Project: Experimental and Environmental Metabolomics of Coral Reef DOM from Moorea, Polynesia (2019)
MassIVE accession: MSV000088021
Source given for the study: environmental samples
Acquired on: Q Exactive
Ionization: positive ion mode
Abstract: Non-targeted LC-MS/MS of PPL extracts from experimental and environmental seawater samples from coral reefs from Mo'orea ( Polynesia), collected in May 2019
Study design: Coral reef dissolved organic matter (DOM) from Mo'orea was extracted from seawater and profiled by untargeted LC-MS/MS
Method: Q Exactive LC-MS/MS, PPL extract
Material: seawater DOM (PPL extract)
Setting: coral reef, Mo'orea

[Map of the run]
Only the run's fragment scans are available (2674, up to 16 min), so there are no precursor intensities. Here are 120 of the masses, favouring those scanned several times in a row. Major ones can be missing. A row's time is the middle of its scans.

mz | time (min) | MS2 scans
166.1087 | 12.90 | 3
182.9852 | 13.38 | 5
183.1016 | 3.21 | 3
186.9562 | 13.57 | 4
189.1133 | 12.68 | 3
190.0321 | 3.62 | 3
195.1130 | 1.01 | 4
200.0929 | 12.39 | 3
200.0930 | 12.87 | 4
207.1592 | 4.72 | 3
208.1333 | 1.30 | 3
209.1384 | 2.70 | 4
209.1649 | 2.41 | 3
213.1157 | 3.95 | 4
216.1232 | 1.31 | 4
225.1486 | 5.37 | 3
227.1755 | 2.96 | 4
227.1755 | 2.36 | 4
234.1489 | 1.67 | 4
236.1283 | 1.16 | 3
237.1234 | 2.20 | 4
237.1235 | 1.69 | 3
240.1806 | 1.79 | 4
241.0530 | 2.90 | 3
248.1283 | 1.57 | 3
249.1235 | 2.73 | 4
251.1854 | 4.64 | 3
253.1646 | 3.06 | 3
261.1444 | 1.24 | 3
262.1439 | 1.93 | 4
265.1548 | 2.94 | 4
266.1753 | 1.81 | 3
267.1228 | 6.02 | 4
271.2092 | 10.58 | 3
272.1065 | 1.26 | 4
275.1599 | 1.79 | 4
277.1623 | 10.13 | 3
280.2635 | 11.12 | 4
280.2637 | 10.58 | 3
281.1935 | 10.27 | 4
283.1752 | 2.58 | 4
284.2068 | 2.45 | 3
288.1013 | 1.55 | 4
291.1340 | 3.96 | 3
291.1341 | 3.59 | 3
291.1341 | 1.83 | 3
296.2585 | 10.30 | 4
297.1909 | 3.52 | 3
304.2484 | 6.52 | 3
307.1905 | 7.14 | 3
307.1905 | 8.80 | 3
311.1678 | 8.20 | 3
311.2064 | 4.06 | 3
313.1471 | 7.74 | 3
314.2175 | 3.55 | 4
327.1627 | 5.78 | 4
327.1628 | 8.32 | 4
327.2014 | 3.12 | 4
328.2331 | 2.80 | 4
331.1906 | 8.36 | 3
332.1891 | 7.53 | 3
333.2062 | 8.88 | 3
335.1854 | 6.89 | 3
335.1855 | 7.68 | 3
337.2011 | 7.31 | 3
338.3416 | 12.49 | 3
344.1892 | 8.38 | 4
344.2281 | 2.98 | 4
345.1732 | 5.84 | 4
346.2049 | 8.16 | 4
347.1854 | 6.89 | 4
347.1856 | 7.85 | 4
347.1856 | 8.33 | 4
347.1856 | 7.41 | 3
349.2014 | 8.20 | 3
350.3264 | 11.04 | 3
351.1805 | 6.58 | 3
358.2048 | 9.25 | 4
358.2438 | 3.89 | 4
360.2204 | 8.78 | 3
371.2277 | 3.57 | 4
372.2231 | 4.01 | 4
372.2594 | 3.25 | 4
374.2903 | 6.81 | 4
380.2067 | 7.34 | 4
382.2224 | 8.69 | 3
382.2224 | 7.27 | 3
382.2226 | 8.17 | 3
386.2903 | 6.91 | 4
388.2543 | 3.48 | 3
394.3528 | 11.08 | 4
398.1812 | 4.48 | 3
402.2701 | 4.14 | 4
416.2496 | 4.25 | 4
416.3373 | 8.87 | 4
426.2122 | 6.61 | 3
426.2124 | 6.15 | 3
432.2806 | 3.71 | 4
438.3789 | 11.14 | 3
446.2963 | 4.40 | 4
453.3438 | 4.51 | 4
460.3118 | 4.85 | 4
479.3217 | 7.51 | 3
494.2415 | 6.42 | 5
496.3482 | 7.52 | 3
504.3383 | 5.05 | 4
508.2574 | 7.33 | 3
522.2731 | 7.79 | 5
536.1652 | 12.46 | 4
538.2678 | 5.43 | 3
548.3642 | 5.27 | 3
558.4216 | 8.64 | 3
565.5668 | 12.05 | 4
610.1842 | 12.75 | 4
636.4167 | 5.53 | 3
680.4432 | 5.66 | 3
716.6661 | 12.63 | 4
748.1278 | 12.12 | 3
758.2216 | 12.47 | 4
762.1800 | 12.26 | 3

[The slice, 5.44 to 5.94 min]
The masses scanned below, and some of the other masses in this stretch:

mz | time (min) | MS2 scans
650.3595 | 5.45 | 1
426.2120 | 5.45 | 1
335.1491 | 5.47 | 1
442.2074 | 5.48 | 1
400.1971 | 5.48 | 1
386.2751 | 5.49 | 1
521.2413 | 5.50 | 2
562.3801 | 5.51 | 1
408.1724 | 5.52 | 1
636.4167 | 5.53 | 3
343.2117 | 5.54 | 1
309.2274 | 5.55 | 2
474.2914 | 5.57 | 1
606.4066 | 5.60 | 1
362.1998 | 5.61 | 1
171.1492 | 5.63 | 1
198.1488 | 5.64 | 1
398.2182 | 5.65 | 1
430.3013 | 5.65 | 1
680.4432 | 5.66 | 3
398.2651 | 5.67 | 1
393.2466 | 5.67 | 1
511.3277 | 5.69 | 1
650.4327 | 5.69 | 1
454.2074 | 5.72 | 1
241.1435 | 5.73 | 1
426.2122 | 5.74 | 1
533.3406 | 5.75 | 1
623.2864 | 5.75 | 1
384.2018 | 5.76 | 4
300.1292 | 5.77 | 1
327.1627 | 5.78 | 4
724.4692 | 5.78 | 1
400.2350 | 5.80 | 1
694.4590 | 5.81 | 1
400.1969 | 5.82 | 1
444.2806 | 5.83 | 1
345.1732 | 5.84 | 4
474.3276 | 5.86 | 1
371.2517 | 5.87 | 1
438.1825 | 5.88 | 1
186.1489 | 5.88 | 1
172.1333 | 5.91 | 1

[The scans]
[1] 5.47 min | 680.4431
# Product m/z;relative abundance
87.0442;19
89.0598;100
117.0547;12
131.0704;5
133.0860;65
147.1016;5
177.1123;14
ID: Likely formula C30H62O15 ([M+NH4]+, ion C30H66NO15+).
Peak formulas, by exact mass:
- 87.0442 = C4H7O2+
- 89.0598 = C4H9O2+
- 117.0547 = C5H9O3+
- 131.0704 = C6H11O3+
- 133.0860 = C6H13O3+
- 147.1016 = C7H15O3+
- 177.1123 = C8H17O4+
Candidates for C30H62O15 [M+NH4]+, with the chance of each:
- CCOCCOCCOCCOCCOCCOCCOCCOCCOCCOCCOCCOCCOCCOCCO (43%)
- OCCOCCOCCOCCOCCOCCOCCCCOCCOCCOCCOCCOCCOCCOCCO (17%)
- other (40%)

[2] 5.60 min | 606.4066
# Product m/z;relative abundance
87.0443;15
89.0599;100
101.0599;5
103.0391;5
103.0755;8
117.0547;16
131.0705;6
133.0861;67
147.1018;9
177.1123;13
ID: Likely formula C27H56O13 ([M+NH4]+, ion C27H60NO13+). Class: Organooxygen compounds.
Peak formulas, by exact mass:
- 87.0443 = C4H7O2+
- 89.0599 = C4H9O2+
- 101.0599 = C5H9O2+
- 103.0391 = C4H7O3+
- 103.0755 = C5H11O2+
- 117.0547 = C5H9O3+
- 131.0705 = C6H11O3+
- 133.0861 = C6H13O3+
- 147.1018 = C7H15O3+
- 177.1123 = C8H17O4+

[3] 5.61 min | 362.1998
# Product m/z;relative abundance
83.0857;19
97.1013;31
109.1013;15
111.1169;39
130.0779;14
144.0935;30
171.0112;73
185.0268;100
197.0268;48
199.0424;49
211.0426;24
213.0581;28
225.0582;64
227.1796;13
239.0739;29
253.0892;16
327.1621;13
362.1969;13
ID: Ion formula probably C17H32NO5S+. Another ion of the same compound would help confirm this.
Peak formulas, by exact mass:
- 83.0857 = C6H11+
- 97.1013 = C7H13+
- 109.1013 = C8H13+
- 111.1169 = C8H15+
- 130.0779 = C10H10+•
- 144.0935 = C11H12+•
- 171.0112 = C7H7O3S+
- 185.0268 = C8H9O3S+
- 197.0268 = C9H9O3S+
- 199.0424 = C9H11O3S+
- 327.1621 = C17H27O4S+ (loss of H2O + NH3)
- 362.1969 = C17H32NO5S+ (precursor)

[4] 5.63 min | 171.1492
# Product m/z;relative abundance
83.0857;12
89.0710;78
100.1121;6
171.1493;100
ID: Likely formula C9H18N2O ([M+H]+, ion C9H19N2O+).
Peak formulas, by exact mass:
- 83.0857 = C6H11+ (loss of C3H8N2O)
- 89.0710 = C3H9N2O+ (loss of C6H10)
- 100.1121 = C6H14N+ (loss of C3H5NO)
- 171.1493 = C9H19N2O+ (precursor)
Candidates for C9H18N2O [M+H]+, with the chance of each:
- 2-amino-N-cyclohexylpropanamide, CC(N)C(=O)NC1CCCCC1 (8%)
- 2-(methylamino)-N-(1-methylcyclopentyl)acetamide, CNCC(=O)NC1(C)CCCC1 (4%)
- 1-Cyclohexyl-3-ethylurea, CCNC(=O)NC1CCCCC1 (4%)
- other (84%)

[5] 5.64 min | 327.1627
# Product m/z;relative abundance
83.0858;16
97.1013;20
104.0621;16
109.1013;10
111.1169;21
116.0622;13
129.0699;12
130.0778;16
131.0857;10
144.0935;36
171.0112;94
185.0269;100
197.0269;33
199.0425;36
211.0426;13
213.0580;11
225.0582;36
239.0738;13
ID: Likely formula C17H26O4S ([M+H]+, ion C17H27O4S+).
Peak formulas, by exact mass:
- 83.0858 = C6H11+
- 97.1013 = C7H13+
- 104.0621 = C8H8+•
- 109.1013 = C8H13+
- 111.1169 = C8H15+
- 116.0622 = C9H8+•
- 129.0699 = C10H9+
- 130.0778 = C10H10+•
- 131.0857 = C10H11+
- 144.0935 = C11H12+•
- 171.0112 = C7H7O3S+
- 185.0269 = C8H9O3S+
- 197.0269 = C9H9O3S+
- 199.0425 = C9H11O3S+
- 211.0426 = C10H11O3S+
- 213.0580 = C10H13O3S+
- 225.0582 = C11H13O3S+
- 239.0738 = C12H15O3S+ (loss of C5H12O)

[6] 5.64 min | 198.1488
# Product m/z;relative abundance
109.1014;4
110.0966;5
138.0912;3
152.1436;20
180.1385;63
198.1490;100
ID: The ion is C11H20NO2+.
Peak formulas, by exact mass:
- 109.1014 = C8H13+ (loss of C3H7NO2)
- 110.0966 = C7H12N+ (loss of C4H8O2)
- 138.0912 = C8H12NO+ (loss of C3H8O)
- 152.1436 = C10H18N+ (loss of CH2O2)
- 180.1385 = C11H18NO+ (loss of H2O)
- 198.1490 = C11H20NO2+ (precursor)

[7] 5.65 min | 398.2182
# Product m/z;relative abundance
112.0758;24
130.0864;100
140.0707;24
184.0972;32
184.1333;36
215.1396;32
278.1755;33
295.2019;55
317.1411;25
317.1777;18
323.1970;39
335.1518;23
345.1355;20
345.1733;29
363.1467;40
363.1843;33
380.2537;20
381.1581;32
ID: The ion is C20H32NO7+.

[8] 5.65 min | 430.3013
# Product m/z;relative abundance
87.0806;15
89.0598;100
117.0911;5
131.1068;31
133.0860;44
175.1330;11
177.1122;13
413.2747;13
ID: Tentatively CCCOCCOCCOCCOCCOCCOCCOCCOCCO (C19H40O9, [M+NH4]+).
Peak formulas, by exact mass:
- 87.0806 = C5H11O+
- 89.0598 = C4H9O2+
- 117.0911 = C6H13O2+
- 131.1068 = C7H15O2+
- 133.0860 = C6H13O3+
- 175.1330 = C9H19O3+
- 177.1122 = C8H17O4+
- 413.2747 = C19H41O9+ (loss of NH3)
Candidates for C19H40O9 [M+NH4]+, with the chance of each:
- CCCOCCOCCOCCOCCOCCOCCOCCOCCO (55%)
- CC(C)OCCOCCOCCOCCOCCOCCOCCOCCO (7%)
- other (38%)

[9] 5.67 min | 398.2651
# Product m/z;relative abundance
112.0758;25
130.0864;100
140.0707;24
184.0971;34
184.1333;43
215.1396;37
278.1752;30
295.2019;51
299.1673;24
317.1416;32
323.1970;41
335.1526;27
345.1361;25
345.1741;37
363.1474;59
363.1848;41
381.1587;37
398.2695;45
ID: Ion formula probably C20H36N3O5+.
Peak formulas, by exact mass:
- 112.0758 = C6H10NO+
- 130.0864 = C6H12NO2+
- 140.0707 = C7H10NO2+
- 184.0971 = C9H14NO3+
- 184.1333 = C10H18NO2+
- 215.1396 = C10H19N2O3+
- 278.1752 = C16H24NO3+
- 295.2019 = C16H27N2O3+
- 323.1970 = C17H27N2O4+ (loss of C3H9NO)
- 398.2695 = C20H36N3O5+ (precursor)

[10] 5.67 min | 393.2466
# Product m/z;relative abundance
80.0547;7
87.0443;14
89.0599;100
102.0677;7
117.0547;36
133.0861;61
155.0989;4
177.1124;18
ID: Small ions: 133.0861 C6H13O3+, 117.0547 C5H9O3+, 89.0599 C4H9O2+, 87.0443 C4H7O2+. Possible markers: 133.0861 (polyethylene glycol unit), 89.0599 (polyethylene glycol unit). No formula scored well. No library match.

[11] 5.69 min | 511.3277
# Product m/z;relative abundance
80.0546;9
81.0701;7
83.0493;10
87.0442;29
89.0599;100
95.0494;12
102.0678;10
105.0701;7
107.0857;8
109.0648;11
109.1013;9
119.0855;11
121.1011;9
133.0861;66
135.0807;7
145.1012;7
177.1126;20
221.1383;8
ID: Small ions: 145.1012 C11H13+, 135.0807 C9H11O+, 133.0861 C6H13O3+, 119.0855 C9H11+, 109.1013 C8H13+, 109.0648 C7H9O+, 107.0857 C8H11+, 105.0701 C8H9+, 95.0494 C6H7O+, 89.0599 C4H9O2+, 87.0442 C4H7O2+, 83.0493 C5H7O+, 81.0701 C6H9+. Possible markers: 133.0861 (polyethylene glycol unit), 89.0599 (polyethylene glycol unit). Ranked ion formulas (unconfirmed): C28H47O8+, score 0.50. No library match.

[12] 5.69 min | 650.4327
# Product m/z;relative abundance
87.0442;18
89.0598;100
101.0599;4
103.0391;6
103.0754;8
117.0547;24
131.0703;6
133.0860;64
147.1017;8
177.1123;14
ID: Likely formula C29H60O14 ([M+NH4]+, ion C29H64NO14+). Class: Organooxygen compounds.
Peak formulas, by exact mass:
- 87.0442 = C4H7O2+
- 89.0598 = C4H9O2+
- 101.0599 = C5H9O2+
- 103.0391 = C4H7O3+
- 103.0754 = C5H11O2+
- 117.0547 = C5H9O3+
- 131.0703 = C6H11O3+
- 133.0860 = C6H13O3+
- 147.1017 = C7H15O3+
- 177.1123 = C8H17O4+

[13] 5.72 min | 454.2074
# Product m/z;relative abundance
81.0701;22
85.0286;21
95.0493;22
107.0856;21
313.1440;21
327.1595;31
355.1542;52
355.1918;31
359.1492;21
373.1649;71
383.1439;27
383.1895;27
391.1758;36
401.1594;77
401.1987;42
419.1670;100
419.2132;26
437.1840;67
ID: Likely formula C22H28O9 ([M+NH4]+, ion C22H32NO9+).
Peak formulas, by exact mass:
- 81.0701 = C6H9+
- 85.0286 = C4H5O2+
- 95.0493 = C6H7O+
- 107.0856 = C8H11+
- 313.1440 = C19H21O4+
- 327.1595 = C20H23O4+
- 355.1542 = C21H23O5+
- 359.1492 = C20H23O6+
- 373.1649 = C21H25O6+
- 391.1758 = C21H27O7+ (loss of CH5NO2)
- 401.1594 = C22H25O7+ (loss of 2 H2O + NH3)

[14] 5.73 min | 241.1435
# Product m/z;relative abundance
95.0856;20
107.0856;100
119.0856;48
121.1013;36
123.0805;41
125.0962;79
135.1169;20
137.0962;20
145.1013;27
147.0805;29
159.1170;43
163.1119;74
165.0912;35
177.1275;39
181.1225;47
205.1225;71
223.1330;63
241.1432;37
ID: Likely formula C13H20O4 ([M+H]+, ion C13H21O4+).
Peak formulas, by exact mass:
- 95.0856 = C7H11+
- 107.0856 = C8H11+
- 119.0856 = C9H11+
- 123.0805 = C8H11O+
- 125.0962 = C8H13O+
- 135.1169 = C10H15+
- 137.0962 = C9H13O+
- 145.1013 = C11H13+
- 147.0805 = C10H11O+
- 159.1170 = C12H15+
- 163.1119 = C11H15O+ (loss of C2H6O3)
- 165.0912 = C10H13O2+ (loss of C3H8O2)
- 177.1275 = C12H17O+ (loss of CH2O2 + H2O)
- 181.1225 = C11H17O2+ (loss of C2H4O2)
- 205.1225 = C13H17O2+ (loss of 2 H2O)
- 223.1330 = C13H19O3+ (loss of H2O)
- 241.1432 = C13H21O4+ (precursor)

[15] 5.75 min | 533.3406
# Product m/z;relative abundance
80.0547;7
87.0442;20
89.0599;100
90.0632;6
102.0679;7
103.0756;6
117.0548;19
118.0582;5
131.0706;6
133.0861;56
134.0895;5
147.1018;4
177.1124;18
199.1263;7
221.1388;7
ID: Small ions: 133.0861 C6H13O3+, 131.0706 C6H11O3+, 117.0548 C5H9O3+, 103.0756 C5H11O2+, 89.0599 C4H9O2+, 87.0442 C4H7O2+. Possible markers: 133.0861 (polyethylene glycol unit), 89.0599 (polyethylene glycol unit). No formula scored well. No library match.

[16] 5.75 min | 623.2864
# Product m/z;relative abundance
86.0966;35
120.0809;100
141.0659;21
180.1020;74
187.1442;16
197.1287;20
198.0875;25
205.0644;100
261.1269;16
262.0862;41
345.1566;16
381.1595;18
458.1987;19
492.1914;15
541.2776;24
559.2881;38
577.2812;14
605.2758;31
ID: Likely formula C28H42N6O8S ([M+H]+, ion C28H43N6O8S+).
Peak formulas, by exact mass:
- 86.0966 = C5H12N+
- 120.0809 = C8H10N+
- 141.0659 = C6H9N2O2+
- 180.1020 = C10H14NO2+
- 187.1442 = C9H19N2O2+
- 197.1287 = C10H17N2O2+
- 198.0875 = C8H12N3O3+
- 492.1914 = C22H30N5O6S+
- 541.2776 = C27H37N6O6+
- 559.2881 = C27H39N6O7+ (loss of CH4OS)
- 577.2812 = C27H41N6O6S+ (loss of CH2O2)
- 605.2758 = C28H41N6O7S+ (loss of H2O)

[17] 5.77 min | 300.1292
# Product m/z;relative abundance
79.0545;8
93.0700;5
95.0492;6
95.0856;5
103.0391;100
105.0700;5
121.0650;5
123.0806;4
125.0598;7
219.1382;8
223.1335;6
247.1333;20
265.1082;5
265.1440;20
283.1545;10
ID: Ion formula probably C10H22NO9+. This spectrum alone may not be enough to confirm it.
Peak formulas, by exact mass:
- 79.0545 = C6H7+
- 93.0700 = C7H9+
- 95.0492 = C6H7O+
- 95.0856 = C7H11+
- 103.0391 = C4H7O3+
- 105.0700 = C8H9+
- 121.0650 = C8H9O+
- 123.0806 = C8H11O+
- 125.0598 = C7H9O2+

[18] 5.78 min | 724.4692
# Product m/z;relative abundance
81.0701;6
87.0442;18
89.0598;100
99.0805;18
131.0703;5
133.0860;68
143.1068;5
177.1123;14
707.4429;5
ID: Ion formula probably C32H70NO16+.
Peak formulas, by exact mass:
- 81.0701 = C6H9+
- 87.0442 = C4H7O2+
- 89.0598 = C4H9O2+
- 99.0805 = C6H11O+
- 131.0703 = C6H11O3+
- 133.0860 = C6H13O3+
- 143.1068 = C8H15O2+
- 177.1123 = C8H17O4+
- 707.4429 = C32H67O16+ (loss of NH3)
Candidates for C32H66O16 [M+NH4]+, with the chance of each:
- OCCOCCOCCOCCOCCOCCOCCOCCCCOCCOCCOCCOCCOCCOCCOCCO (in silico) (11%)
- CCOCCOCCOCCOCCOCCOCCOCCOCCOCCOCCOCCOCCOCCOCCOCCO (4%)
- other (85%)

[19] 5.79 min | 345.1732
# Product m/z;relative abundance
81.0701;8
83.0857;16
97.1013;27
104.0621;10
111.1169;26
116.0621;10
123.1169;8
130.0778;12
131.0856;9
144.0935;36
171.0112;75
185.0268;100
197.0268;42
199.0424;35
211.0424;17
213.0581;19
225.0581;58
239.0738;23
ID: Likely formula C17H28O5S ([M+H]+, ion C17H29O5S+).
Peak formulas, by exact mass:
- 81.0701 = C6H9+
- 83.0857 = C6H11+
- 97.1013 = C7H13+
- 104.0621 = C8H8+•
- 111.1169 = C8H15+
- 123.1169 = C9H15+
- 130.0778 = C10H10+•
- 131.0856 = C10H11+
- 144.0935 = C11H12+•
- 171.0112 = C7H7O3S+
- 185.0268 = C8H9O3S+
- 199.0424 = C9H11O3S+
- 213.0581 = C10H13O3S+

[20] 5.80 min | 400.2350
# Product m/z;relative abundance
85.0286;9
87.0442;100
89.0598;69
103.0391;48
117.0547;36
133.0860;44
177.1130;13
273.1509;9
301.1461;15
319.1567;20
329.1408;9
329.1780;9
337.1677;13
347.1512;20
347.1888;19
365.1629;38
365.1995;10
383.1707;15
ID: Small ions: 133.0860 C6H13O3+, 117.0547 C5H9O3+, 103.0391 C4H7O3+, 89.0598 C4H9O2+, 87.0442 C4H7O2+, 85.0286 C4H5O2+. Possible markers: 133.0860 (polyethylene glycol unit), 89.0598 (polyethylene glycol unit). No formula scored well. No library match.

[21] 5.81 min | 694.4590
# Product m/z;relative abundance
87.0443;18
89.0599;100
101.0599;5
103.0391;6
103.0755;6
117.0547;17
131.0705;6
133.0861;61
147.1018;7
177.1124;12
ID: Likely formula C31H64O15 ([M+NH4]+, ion C31H68NO15+). Class: Organooxygen compounds.
Peak formulas, by exact mass:
- 87.0443 = C4H7O2+
- 89.0599 = C4H9O2+
- 101.0599 = C5H9O2+
- 103.0391 = C4H7O3+
- 103.0755 = C5H11O2+
- 117.0547 = C5H9O3+
- 131.0705 = C6H11O3+
- 133.0861 = C6H13O3+
- 147.1018 = C7H15O3+
- 177.1124 = C8H17O4+

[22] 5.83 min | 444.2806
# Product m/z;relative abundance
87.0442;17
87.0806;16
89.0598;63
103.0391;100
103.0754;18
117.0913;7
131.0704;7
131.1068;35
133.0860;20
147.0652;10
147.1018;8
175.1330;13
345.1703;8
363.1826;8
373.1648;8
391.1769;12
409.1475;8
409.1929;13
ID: Likely formula C19H38O10 ([M+NH4]+, ion C19H42NO10+).
Peak formulas, by exact mass:
- 87.0442 = C4H7O2+
- 87.0806 = C5H11O+
- 89.0598 = C4H9O2+
- 103.0391 = C4H7O3+
- 103.0754 = C5H11O2+
- 117.0913 = C6H13O2+
- 131.0704 = C6H11O3+
- 131.1068 = C7H15O2+
- 133.0860 = C6H13O3+
- 147.0652 = C6H11O4+
- 147.1018 = C7H15O3+
- 175.1330 = C9H19O3+

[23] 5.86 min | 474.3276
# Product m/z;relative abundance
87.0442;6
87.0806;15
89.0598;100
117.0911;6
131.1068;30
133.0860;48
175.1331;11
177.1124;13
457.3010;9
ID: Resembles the [M+NH4]+ spectrum of undecaethylene glycol (OCCOCCOCCOCCOCCOCCOCCOCCOCCOCCOCCO, m/z 520.3328); the precursor differs by -CH2O2. Formula C21H44O10, [M+NH4]+. The formula is firmer than the structure.
Peak formulas, by exact mass:
- 87.0442 = C4H7O2+
- 87.0806 = C5H11O+
- 89.0598 = C4H9O2+
- 131.1068 = C7H15O2+
- 133.0860 = C6H13O3+
- 175.1331 = C9H19O3+
- 177.1124 = C8H17O4+
- 457.3010 = C21H45O10+ (loss of NH3)

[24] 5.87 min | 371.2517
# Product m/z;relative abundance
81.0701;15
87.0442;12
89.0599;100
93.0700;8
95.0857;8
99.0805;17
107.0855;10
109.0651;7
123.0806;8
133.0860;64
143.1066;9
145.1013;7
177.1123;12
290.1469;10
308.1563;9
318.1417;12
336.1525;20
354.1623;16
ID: Small ions: 145.1013 C11H13+, 143.1066 C8H15O2+, 133.0860 C6H13O3+, 123.0806 C8H11O+, 109.0651 C7H9O+, 107.0855 C8H11+, 99.0805 C6H11O+, 95.0857 C7H11+, 93.0700 C7H9+, 89.0599 C4H9O2+, 87.0442 C4H7O2+, 81.0701 C6H9+. Possible markers: 133.0860 (polyethylene glycol unit), 89.0599 (polyethylene glycol unit). No formula scored well. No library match.

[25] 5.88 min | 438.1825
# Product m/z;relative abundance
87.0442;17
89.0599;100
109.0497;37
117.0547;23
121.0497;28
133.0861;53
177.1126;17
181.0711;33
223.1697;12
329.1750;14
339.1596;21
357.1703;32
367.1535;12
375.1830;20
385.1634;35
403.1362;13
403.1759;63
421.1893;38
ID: Small ions: 133.0861 C6H13O3+, 121.0497 C4H9O4+, 117.0547 C5H9O3+, 109.0497 C3H9O4+, 89.0599 C4H9O2+, 87.0442 C4H7O2+. Possible markers: 133.0861 (polyethylene glycol unit), 89.0599 (polyethylene glycol unit). No formula scored well. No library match.

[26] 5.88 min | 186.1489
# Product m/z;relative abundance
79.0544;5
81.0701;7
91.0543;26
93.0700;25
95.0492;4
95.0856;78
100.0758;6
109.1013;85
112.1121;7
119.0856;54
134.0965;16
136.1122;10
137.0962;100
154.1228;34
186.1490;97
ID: The ion is C10H20NO2+.
Peak formulas, by exact mass:
- 79.0544 = C6H7+
- 81.0701 = C6H9+
- 91.0543 = C7H7+
- 93.0700 = C7H9+
- 95.0492 = C6H7O+
- 95.0856 = C7H11+ (loss of C3H9NO2)
- 100.0758 = C5H10NO+ (loss of C5H10O)
- 109.1013 = C8H13+ (loss of C2H7NO2)
- 112.1121 = C7H14N+ (loss of C3H6O2)
- 119.0856 = C9H11+
- 134.0965 = C9H12N+
- 136.1122 = C9H14N+
- 137.0962 = C9H13O+
- 154.1228 = C9H16NO+ (loss of CH4O)
- 186.1490 = C10H20NO2+ (precursor)

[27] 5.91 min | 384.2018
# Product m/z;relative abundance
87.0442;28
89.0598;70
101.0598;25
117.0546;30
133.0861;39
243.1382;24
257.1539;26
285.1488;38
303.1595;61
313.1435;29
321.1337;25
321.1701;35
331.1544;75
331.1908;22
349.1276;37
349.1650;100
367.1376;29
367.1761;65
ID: Likely formula C19H26O7 ([M+NH4]+, ion C19H30NO7+).
Peak formulas, by exact mass:
- 87.0442 = C4H7O2+
- 89.0598 = C4H9O2+
- 101.0598 = C5H9O2+
- 117.0546 = C5H9O3+
- 133.0861 = C6H13O3+
- 243.1382 = C16H19O2+
- 257.1539 = C17H21O2+
- 285.1488 = C18H21O3+
- 303.1595 = C18H23O4+
- 313.1435 = C19H21O4+
- 321.1337 = C17H21O6+
- 321.1701 = C18H25O5+ (loss of CH5NO2)
- 331.1544 = C19H23O5+ (loss of 2 H2O + NH3)
- 349.1650 = C19H25O6+ (loss of H2O + NH3)
- 367.1761 = C19H27O7+ (loss of NH3)

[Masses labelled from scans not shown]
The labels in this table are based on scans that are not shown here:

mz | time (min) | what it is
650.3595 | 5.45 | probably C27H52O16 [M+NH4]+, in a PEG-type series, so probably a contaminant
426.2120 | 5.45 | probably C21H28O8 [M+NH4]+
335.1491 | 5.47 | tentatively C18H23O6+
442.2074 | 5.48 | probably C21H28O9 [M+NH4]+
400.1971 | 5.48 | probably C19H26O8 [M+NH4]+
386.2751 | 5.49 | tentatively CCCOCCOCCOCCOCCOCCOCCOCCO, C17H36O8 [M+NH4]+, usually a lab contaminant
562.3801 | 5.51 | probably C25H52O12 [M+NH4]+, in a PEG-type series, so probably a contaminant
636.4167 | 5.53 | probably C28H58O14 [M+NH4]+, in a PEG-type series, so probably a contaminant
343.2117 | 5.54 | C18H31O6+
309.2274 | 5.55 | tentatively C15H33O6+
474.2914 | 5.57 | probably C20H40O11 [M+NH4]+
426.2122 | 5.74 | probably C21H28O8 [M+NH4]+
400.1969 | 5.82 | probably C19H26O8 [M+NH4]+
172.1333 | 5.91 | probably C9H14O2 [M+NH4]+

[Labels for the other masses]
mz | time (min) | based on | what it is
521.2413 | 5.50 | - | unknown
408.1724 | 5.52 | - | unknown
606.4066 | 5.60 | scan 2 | probably C27H56O13 [M+NH4]+, in a PEG-type series, so probably a contaminant
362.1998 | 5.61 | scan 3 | tentatively C17H32NO5S+
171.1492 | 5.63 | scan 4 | probably C9H18N2O [M+H]+
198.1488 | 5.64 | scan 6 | C11H20NO2+
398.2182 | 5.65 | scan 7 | probably C20H32NO7+
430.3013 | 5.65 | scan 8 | tentatively CCCOCCOCCOCCOCCOCCOCCOCCOCCO, C19H40O9 [M+NH4]+, usually a lab contaminant
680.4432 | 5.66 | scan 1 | probably C30H62O15 [M+NH4]+, in a PEG-type series, so probably a contaminant
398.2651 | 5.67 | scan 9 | tentatively C20H36N3O5+
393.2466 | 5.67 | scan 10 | unknown
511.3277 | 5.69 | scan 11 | unknown
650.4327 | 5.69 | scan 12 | probably C29H60O14 [M+NH4]+, in a PEG-type series, so probably a contaminant
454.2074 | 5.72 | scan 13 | probably C22H28O9 [M+NH4]+
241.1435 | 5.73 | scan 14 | probably C13H20O4 [M+H]+
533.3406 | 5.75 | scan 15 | unknown
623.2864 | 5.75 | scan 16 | probably C28H42N6O8S [M+H]+
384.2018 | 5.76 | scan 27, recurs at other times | probably C19H26O7 [M+NH4]+ (perhaps background, or a peak's tail)
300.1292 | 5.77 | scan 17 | tentatively C10H22NO9+
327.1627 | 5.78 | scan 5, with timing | probably [M+H-H2O]+ of the molecule that gives 345.1732 (C17H28O5S)
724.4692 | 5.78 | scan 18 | tentatively C32H70NO16+, in a PEG-type series, so probably a contaminant
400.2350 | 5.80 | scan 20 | unknown
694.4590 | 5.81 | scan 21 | probably C31H64O15 [M+NH4]+, in a PEG-type series, so probably a contaminant
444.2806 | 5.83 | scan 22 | probably C19H38O10 [M+NH4]+
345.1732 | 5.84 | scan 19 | probably C17H28O5S [M+H]+
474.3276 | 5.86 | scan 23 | probably C21H44O10 [M+NH4]+, in a PEG-type series, so probably a contaminant
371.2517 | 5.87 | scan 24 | unknown
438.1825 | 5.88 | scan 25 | unknown
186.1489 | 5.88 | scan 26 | C10H20NO2+

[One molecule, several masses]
- At 5.84 min, 2 masses probably come from one molecule, C17H28O5S: 345.1732 [M+H]+ and 327.1627 [M+H-H2O]+.